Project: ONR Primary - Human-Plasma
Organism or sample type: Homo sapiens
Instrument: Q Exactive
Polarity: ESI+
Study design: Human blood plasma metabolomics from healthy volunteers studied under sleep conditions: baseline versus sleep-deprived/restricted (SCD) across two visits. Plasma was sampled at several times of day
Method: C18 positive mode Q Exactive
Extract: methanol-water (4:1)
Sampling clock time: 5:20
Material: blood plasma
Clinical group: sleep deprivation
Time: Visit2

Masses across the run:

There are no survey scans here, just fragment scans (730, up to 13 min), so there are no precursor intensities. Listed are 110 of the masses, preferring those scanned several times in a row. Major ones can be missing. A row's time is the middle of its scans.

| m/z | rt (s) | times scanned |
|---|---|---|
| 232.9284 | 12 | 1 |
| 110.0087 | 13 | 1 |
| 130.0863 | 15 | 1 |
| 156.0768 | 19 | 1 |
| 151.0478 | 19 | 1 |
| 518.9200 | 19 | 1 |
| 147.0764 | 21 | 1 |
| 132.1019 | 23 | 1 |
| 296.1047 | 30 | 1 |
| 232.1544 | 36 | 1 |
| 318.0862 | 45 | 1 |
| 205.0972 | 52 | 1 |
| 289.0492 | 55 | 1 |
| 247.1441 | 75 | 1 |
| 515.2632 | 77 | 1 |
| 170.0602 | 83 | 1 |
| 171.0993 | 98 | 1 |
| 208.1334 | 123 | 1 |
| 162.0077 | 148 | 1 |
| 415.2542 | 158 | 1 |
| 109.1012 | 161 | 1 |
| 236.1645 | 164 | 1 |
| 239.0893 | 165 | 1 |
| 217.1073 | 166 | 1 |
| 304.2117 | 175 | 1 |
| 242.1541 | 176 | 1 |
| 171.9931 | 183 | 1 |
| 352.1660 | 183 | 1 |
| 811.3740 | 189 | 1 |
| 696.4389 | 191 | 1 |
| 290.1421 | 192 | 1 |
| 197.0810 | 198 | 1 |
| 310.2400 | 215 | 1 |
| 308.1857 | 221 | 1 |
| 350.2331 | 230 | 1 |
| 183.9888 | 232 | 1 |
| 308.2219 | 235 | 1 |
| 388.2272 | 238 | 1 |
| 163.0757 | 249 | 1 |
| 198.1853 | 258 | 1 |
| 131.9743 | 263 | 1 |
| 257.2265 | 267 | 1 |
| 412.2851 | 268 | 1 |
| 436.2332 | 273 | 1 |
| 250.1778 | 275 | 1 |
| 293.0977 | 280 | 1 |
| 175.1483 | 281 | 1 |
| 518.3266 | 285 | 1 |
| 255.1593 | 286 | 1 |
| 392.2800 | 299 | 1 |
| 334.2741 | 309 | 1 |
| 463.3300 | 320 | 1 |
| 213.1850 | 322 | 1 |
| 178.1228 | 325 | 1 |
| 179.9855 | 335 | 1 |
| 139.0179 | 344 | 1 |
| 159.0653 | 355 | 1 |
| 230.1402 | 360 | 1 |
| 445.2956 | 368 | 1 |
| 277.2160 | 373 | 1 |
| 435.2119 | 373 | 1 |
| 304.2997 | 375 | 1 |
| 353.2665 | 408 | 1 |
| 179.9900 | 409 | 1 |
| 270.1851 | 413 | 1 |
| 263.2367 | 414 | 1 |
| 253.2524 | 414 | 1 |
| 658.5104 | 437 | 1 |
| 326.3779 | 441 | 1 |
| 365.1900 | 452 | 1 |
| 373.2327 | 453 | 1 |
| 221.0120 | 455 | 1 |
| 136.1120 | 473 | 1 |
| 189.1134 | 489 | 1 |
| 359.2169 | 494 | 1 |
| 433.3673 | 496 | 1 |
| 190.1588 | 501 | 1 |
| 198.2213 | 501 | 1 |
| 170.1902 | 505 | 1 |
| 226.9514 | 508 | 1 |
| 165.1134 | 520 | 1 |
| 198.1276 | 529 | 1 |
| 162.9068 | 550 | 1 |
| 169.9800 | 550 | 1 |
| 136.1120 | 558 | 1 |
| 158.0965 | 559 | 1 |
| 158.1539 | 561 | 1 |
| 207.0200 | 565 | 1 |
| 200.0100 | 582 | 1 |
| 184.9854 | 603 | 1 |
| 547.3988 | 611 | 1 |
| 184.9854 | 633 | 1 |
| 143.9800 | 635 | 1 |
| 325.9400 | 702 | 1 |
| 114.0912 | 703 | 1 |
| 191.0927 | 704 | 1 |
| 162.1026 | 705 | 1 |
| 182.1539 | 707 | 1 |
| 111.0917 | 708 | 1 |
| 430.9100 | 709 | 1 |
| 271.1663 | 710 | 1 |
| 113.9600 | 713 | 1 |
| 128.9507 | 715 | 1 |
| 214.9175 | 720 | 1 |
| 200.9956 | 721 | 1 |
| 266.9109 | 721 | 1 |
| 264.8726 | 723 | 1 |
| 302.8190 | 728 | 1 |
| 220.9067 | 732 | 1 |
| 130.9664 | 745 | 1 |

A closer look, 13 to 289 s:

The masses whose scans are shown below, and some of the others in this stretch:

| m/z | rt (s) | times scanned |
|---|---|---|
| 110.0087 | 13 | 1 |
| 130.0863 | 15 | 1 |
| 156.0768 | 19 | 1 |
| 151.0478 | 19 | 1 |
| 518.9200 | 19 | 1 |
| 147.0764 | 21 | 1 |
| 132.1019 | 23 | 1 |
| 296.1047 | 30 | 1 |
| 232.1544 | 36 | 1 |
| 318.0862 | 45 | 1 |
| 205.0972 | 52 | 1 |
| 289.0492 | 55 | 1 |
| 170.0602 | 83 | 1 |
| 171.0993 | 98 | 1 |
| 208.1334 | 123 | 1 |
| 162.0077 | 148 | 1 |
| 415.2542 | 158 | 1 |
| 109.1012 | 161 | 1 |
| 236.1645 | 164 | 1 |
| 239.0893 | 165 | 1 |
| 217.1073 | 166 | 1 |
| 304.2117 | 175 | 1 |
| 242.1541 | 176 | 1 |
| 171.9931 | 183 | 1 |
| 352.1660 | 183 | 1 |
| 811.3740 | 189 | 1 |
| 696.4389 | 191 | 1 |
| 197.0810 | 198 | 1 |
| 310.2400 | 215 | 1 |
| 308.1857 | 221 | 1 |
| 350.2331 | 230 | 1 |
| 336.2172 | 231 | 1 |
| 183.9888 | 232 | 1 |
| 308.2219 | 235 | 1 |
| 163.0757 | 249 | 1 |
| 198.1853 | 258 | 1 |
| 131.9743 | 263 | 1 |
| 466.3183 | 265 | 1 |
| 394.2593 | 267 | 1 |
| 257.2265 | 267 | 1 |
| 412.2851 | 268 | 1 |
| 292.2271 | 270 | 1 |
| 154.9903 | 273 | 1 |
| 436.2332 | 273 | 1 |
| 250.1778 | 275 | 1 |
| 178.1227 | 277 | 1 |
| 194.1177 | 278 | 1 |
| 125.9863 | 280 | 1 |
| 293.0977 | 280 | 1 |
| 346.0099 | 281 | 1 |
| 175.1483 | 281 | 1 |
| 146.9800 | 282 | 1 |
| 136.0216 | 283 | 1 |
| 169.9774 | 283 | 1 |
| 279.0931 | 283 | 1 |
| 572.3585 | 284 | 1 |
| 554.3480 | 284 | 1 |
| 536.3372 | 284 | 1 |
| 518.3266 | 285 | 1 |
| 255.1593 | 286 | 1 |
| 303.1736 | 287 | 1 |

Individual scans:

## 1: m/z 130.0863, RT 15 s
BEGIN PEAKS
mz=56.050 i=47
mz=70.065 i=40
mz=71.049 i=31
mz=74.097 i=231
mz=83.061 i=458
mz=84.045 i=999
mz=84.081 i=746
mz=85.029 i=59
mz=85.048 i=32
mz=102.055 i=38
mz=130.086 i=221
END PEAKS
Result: Ion C6H12NO2+, likely [M+H]+ of C6H11NO2; structure open. Class: Carboxylic acids and derivatives.
Ranked candidates for C6H11NO2 [M+H]+:
Pipecolic acid, O=C(O)C1CCCCN1, p=0.34
2-(prop-1-en-2-ylamino)propanoic acid, C=C(C)NC(C)C(=O)O, p=0.07
none of these, p=0.59

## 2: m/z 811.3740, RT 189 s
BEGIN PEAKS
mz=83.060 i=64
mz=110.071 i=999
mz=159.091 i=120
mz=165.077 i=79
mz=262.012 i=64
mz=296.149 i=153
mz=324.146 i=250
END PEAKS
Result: The ion is C37H51N10O11+.

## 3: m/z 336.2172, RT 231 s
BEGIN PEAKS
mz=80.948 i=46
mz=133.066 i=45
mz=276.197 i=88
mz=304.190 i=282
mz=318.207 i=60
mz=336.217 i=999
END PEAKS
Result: Peaks explained: 318.207 C19H28NO3+, 304.190 C18H26NO3+, 276.197 C17H26NO2+. Ion C19H30NO4+, likely [M+H]+ of C19H29NO4; structure open.
Ranked candidates for C19H29NO4 [M+H]+:
methyl 12-(4-hydroxyanilino)-12-oxododecanoate, COC(=O)CCCCCCCCCCC(=O)Nc1ccc(O)cc1, p=0.06
CCCC(=O)C1=C(N2CCCCC2)CC(C)(C)C(C(=O)OC)C1=O, p=0.04
none of these, p=0.90

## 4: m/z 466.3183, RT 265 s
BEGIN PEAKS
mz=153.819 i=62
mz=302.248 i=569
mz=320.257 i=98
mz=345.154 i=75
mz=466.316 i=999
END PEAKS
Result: Ion formula probably C26H44NO6+. Class: Steroids and steroid derivatives. This scan alone may not settle the call.
Ranked candidates for C26H43NO6 [M+H]+:
glycocholic acid, CC(CCC(=O)NCC(=O)O)C1CCC2C3C(O)CC4CC(O)CCC4(C)C3CC(O)C12C, p=0.06
CC(CCC(=O)NCC(=O)O)C1CCC2C3CC(O)C4C(O)CCCC4(C)C3CC(O)C12C, p=0.06
CC(CCC=O)C1CCC2C3C(O)CC4CC(O)(NCC(=O)O)CCC4(C)C3CC(O)C12C, p=0.05
CC(CCC(=O)NCC(=O)O)C1CCC2C3(O)CCC4CC(O)CCC4(C)C3CC(O)C12C, p=0.05
CC(CCC(=O)O)C1CCC2C3C(O)CC4CC(OC(=O)CN)CCC4(C)C3CC(O)C12C, p=0.04
none of these, p=0.74

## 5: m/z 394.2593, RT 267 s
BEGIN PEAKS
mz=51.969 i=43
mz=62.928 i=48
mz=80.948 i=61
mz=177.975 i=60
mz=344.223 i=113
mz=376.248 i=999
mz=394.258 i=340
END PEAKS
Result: Neutral losses: H2O to 376.248. Ion formula probably C22H36NO5+. This scan alone may not settle the call.
Ranked candidates for C22H35NO5 [M+H]+:
CC[N+]1([O-])CC2(C)CCC(O)C34C2CC(C31)C12CCC(CC14)C(O)(CO)C2O, p=0.07
CCN1CC2(C)CCC(O)C34C1C(C(O)C23)C12CC(CCC14)C(O)(CO)C2O, p=0.04
Paniculamine, CC[N+]1([O-])CC2(C)CC(O)CC34C2CC(C31)C12CCC(CC14)C(O)(CO)C2O, p=0.04
none of these, p=0.85

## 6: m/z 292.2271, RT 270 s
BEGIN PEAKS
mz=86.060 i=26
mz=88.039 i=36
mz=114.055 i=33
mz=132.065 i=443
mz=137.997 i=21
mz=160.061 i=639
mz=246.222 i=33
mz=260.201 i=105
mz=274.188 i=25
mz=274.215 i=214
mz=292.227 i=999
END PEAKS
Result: Neutral losses: H2O to 274.215, CH4O to 260.201. Assigned ions: 260.201 C17H26NO+, 246.222 C17H28N+, 114.055 C5H8NO2+, 88.039 C3H6NO2+, 86.060 C4H8NO+. Ion formula probably C18H30NO2+.

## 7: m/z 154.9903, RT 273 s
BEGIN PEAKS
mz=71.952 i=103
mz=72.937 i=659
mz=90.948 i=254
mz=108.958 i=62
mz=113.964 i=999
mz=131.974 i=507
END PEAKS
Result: Reads as inorganic or metal-containing ion.

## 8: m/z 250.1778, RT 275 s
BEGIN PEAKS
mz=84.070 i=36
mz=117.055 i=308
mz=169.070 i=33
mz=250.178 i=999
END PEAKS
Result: Ion C13H25NNaO2+, likely [M+Na]+ of C13H25NO2; structure open. This ion alone may not settle the call.

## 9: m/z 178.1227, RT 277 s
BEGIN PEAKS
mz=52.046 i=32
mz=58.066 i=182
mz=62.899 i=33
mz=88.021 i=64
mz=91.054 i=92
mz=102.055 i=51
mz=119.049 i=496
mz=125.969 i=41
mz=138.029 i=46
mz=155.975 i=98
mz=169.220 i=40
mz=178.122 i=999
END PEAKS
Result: Neutral losses: C3H9N to 119.049. The ion is C11H16NO+. This scan alone may not settle the call.
Ranked candidates for C11H16NO [M]+:
trimethyl(phenacyl)azanium, C[N+](C)(C)CC(=O)c1ccccc1, p=0.20
(3-formylphenyl)methyl-trimethylazanium, C[N+](C)(C)Cc1cccc(C=O)c1, p=0.16
(2-formylphenyl)methyl-trimethylazanium, C[N+](C)(C)Cc1ccccc1C=O, p=0.15
(4-formylphenyl)methyl-trimethylazanium, C[N+](C)(C)Cc1ccc(C=O)cc1, p=0.03
none of these, p=0.46

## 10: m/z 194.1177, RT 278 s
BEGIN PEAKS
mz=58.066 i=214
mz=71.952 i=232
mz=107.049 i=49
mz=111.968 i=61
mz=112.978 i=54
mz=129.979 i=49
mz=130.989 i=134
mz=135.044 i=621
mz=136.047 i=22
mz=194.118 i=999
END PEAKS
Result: Neutral losses: C3H9N to 135.044. Fragment formulas: 135.044 C8H7O2+, 107.049 C7H7O+, 58.066 C3H8N+. Ion C11H16NO2+, likely [M]+ of C11H16NO2; structure open.
Ranked candidates for C11H16NO2 [M]+:
(4-carboxyphenyl)methyl-trimethylazanium, C[N+](C)(C)Cc1ccc(C(=O)O)cc1, p=0.48
(3-carboxyphenyl)methyl-trimethylazanium, C[N+](C)(C)Cc1cccc(C(=O)O)c1, p=0.03
none of these, p=0.49

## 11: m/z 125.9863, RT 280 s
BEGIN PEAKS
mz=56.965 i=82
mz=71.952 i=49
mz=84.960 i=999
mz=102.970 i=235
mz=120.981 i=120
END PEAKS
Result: Probably not a sample metabolite as such: calcium adduct ion, CaC3H4NO2+.

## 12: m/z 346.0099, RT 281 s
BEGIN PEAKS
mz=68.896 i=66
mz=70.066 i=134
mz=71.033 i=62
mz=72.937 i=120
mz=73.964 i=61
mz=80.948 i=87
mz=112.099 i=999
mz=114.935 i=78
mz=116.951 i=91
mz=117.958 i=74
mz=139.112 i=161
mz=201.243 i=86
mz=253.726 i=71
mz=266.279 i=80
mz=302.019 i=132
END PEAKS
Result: Neutral losses: CO2 to 302.019. By mass alone: 139.112 C9H15O+, 70.066 C4H8N+.

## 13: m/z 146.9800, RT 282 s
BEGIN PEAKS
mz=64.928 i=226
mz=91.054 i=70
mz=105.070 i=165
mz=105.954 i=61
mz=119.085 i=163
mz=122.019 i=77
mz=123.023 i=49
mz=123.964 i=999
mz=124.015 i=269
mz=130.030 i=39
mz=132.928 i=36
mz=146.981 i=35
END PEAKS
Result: Reads as inorganic or metal-containing ion. This scan alone may not settle the call.

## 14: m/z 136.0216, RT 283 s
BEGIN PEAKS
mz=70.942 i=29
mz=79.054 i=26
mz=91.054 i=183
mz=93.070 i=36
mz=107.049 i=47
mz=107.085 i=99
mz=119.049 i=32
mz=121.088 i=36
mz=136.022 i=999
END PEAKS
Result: Ion formula probably C7H6NS+. This scan alone may not settle the call.

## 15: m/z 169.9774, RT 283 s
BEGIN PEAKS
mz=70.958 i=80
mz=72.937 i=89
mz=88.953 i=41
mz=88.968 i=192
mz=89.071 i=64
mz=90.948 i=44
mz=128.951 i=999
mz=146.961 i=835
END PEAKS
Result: Reads as inorganic or metal-containing ion.

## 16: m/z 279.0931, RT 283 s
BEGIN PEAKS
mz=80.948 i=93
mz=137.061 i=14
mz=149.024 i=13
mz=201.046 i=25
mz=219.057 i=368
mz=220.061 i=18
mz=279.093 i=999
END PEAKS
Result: Ion formula probably C18H16OP+.

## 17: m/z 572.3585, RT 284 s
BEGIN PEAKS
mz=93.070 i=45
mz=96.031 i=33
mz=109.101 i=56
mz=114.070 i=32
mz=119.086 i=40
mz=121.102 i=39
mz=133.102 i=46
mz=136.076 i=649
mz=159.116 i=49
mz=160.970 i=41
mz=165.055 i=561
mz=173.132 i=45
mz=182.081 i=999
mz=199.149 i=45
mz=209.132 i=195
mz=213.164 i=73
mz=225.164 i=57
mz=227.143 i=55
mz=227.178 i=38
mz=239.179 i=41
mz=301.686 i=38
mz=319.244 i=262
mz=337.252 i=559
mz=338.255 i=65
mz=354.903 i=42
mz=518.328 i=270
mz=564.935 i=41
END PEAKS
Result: Tentative: Tyr-CA (C33H49NO7, [M+H]+), CC(CCC(=O)NC(Cc1ccc(O)cc1)C(=O)O)C1CCC2C3C(O)CC4CC(O)CCC4(C)C3CC(O)C12C, or a close isomer. The isomer Tyr-aMCA (CC(CCC(=O)NC(Cc1ccc(O)cc1)C(=O)O)C1CCC2C3C(O)C(O)C4CC(O)CCC4(C)C3CCC12C) fits about as well.

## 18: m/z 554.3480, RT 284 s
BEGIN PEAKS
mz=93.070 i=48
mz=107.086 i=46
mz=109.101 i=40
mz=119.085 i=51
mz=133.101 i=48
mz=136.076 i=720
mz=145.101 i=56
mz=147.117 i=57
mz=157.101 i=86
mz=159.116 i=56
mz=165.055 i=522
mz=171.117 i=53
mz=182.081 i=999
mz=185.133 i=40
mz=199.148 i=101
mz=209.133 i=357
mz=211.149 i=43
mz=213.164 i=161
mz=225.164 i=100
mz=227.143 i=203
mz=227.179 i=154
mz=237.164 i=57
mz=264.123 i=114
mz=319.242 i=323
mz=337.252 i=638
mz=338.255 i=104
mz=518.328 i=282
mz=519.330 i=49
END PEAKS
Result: Comes out with scan 17, and the two masses fit one molecule, C33H49NO7, as [M+H]+ there and [M+H-H2O]+ here. Fragments: 337.252 C24H33O+, 182.081 C9H12NO3+, 136.076 C8H10NO+. Putatively Tyr-CA (C33H49NO7, [M+H-H2O]+): C1C(O)CCC2(C)C1CC(O)C1C2CC(O)C2(C)C(C(C)CCC(=O)NC(Cc3ccc(O)cc3)C(=O)O)CCC12

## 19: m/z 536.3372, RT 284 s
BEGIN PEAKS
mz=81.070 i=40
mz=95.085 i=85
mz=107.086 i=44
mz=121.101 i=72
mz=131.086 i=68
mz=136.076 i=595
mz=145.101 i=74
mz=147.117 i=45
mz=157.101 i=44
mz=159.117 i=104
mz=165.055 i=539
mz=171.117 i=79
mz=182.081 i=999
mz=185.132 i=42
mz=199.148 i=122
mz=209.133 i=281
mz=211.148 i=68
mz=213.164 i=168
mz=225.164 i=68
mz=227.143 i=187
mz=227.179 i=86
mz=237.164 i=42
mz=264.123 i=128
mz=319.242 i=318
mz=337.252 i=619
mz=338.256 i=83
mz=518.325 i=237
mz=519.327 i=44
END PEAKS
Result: Appears at about the same time as scan 18, and the two masses fit one molecule, C33H49NO7, as [M+H-H2O]+ there and [M+H-2H2O]+ here. C33H49NO7, seen as [M+H-2H2O]+. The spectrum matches Tyr-CA, CC(CCC(=O)NC(Cc1ccc(O)cc1)C(=O)O)C1CCC2C3C(O)CC4CC(O)CCC4(C)C3CC(O)C12C (MSI level 2). The isomer Tyr-aMCA (CC(CCC(=O)NC(Cc1ccc(O)cc1)C(=O)O)C1CCC2C3C(O)C(O)C4CC(O)CCC4(C)C3CCC12C) fits about as well.

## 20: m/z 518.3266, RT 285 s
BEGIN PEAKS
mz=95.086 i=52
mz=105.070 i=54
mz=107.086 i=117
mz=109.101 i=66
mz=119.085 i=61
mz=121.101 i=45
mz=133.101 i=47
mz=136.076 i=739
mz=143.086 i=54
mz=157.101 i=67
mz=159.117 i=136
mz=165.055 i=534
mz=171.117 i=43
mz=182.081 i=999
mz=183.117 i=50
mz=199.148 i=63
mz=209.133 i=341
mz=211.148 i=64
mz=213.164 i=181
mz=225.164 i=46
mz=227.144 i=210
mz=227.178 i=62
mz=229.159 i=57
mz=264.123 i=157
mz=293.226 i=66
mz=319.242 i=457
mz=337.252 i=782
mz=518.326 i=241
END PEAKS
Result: Level 3: related to the [M+H-2H2O]+ ion of Tyr-DCA, CC(CCC(=O)NC(Cc1ccc(O)cc1)C(=O)O)C1CCC2C3CCC4CC(O)CCC4(C)C3CC(O)C12C, with -H2 (-2.0157 Da). Ion formula C33H44NO4+. Treat the relationship as a lead only.

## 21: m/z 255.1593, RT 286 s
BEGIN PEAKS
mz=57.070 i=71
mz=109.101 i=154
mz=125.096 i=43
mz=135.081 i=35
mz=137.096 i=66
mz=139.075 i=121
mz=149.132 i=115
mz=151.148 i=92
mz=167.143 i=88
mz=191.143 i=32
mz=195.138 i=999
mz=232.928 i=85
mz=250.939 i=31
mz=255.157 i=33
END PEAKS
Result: Neutral losses: C2H4O2 to 195.138, C6H10O4 to 109.101. Fragment formulas: 195.138 C12H19O2+, 139.075 C8H11O2+, 109.101 C8H13+. Ion C14H23O4+, likely [M+H]+ of C14H22O4; structure open.

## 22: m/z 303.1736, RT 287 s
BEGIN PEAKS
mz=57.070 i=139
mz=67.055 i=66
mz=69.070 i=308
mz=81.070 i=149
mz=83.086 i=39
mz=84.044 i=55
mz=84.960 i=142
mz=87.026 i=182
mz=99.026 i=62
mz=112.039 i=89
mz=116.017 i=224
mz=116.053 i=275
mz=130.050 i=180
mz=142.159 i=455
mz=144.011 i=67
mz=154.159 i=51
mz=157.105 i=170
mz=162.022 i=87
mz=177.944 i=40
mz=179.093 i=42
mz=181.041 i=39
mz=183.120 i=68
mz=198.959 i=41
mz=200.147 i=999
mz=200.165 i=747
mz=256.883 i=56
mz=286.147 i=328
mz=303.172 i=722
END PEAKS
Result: Neutral losses: NH3 to 286.147. Fragments: 200.165 C11H22NO2+, 200.147 C11H22NS+. [M+H]+ of C14H26N2O3S; probably 2-[(2-octyl-1,3-thiazolidine-4-carbonyl)amino]acetic acid, CCCCCCCCC1NC(C(=O)NCC(=O)O)CS1 or a near isomer. Class: Carboxylic acids and derivatives.

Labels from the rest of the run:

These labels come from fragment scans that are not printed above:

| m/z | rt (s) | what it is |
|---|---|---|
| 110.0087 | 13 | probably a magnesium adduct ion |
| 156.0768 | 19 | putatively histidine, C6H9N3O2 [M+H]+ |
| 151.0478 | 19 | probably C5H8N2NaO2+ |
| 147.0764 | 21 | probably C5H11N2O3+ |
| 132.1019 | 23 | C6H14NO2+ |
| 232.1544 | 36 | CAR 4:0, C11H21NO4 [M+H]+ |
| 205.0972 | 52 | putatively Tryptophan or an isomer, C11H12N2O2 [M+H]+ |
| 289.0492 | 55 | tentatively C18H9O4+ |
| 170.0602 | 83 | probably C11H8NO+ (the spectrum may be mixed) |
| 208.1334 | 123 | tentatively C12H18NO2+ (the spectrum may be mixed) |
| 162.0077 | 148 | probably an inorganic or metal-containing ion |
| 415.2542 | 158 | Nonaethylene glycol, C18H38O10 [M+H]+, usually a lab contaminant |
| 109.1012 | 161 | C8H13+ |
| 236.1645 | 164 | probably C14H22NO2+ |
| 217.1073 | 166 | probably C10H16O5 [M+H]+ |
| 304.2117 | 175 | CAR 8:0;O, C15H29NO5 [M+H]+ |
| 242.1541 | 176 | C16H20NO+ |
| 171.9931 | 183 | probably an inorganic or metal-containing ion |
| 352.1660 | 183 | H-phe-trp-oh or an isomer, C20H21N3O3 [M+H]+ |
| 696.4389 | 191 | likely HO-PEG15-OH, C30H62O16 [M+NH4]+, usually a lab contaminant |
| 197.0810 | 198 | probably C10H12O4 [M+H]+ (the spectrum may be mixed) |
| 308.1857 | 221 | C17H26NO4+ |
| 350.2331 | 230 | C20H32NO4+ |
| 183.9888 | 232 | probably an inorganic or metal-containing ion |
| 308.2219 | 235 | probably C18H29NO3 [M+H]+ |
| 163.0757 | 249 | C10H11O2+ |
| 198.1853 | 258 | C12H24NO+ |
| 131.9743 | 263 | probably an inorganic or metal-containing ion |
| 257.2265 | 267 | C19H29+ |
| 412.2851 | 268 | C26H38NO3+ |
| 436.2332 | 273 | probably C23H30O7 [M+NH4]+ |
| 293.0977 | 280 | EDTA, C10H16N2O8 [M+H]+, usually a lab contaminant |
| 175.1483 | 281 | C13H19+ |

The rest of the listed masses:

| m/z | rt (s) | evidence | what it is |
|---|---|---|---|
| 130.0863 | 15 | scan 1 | probably C6H11NO2 [M+H]+ |
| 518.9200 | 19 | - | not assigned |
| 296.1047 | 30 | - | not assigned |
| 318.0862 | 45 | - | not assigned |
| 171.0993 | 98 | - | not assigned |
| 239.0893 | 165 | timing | probably [M+Na]+ of the molecule that gives 217.1073 (C10H16O5) |
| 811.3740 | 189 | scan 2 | C37H51N10O11+ |
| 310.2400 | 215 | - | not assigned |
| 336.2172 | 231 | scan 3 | probably C19H29NO4 [M+H]+ |
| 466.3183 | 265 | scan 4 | tentatively C26H44NO6+ |
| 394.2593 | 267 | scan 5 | tentatively C22H36NO5+ |
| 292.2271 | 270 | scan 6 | tentatively C18H30NO2+ |
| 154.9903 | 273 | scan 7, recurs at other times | probably an inorganic or metal-containing ion (perhaps background, or a peak's tail) |
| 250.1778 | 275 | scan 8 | probably C13H25NO2 [M+Na]+ |
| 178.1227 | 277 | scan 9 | probably C11H16NO+ |
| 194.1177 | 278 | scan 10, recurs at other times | probably C11H16NO2 [M]+ (perhaps background, or a peak's tail) |
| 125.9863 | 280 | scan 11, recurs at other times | probably a calcium adduct ion (perhaps background, or a peak's tail) |
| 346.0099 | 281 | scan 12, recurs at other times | not assigned (perhaps background, or a peak's tail) |
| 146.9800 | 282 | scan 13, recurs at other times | probably an inorganic or metal-containing ion (perhaps background, or a peak's tail) |
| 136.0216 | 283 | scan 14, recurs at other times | tentatively C7H6NS+ (perhaps background, or a peak's tail) |
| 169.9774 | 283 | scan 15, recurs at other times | probably an inorganic or metal-containing ion (perhaps background, or a peak's tail) |
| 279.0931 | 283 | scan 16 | tentatively C18H16OP+ |
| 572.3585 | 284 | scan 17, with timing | probably [M+H]+ of the molecule that gives 536.3372 (putatively Tyr-CA or an isomer) |
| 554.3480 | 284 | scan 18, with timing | probably [M+H-H2O]+ of the molecule that gives 536.3372 (putatively Tyr-CA or an isomer) |
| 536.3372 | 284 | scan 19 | putatively Tyr-CA or an isomer, C33H49NO7 [M+H-2H2O]+ |
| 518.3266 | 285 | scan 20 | C33H44NO4+ |
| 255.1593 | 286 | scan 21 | probably C14H22O4 [M+H]+ |
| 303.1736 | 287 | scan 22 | likely 2-[(2-octyl-1,3-thiazolidine-4-carbonyl)amino]acetic acid or an isomer, C14H26N2O3S [M+H]+ |

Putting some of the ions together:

- At 166 s, 2 masses probably come from one molecule, C10H16O5: 217.1073 [M+H]+ and 239.0893 [M+Na]+.
- At 284 s, 3 masses probably come from one molecule, putatively Tyr-CA or an isomer (C33H49NO7): 536.3372 [M+H-2H2O]+, 572.3585 [M+H]+ and 554.3480 [M+H-H2O]+.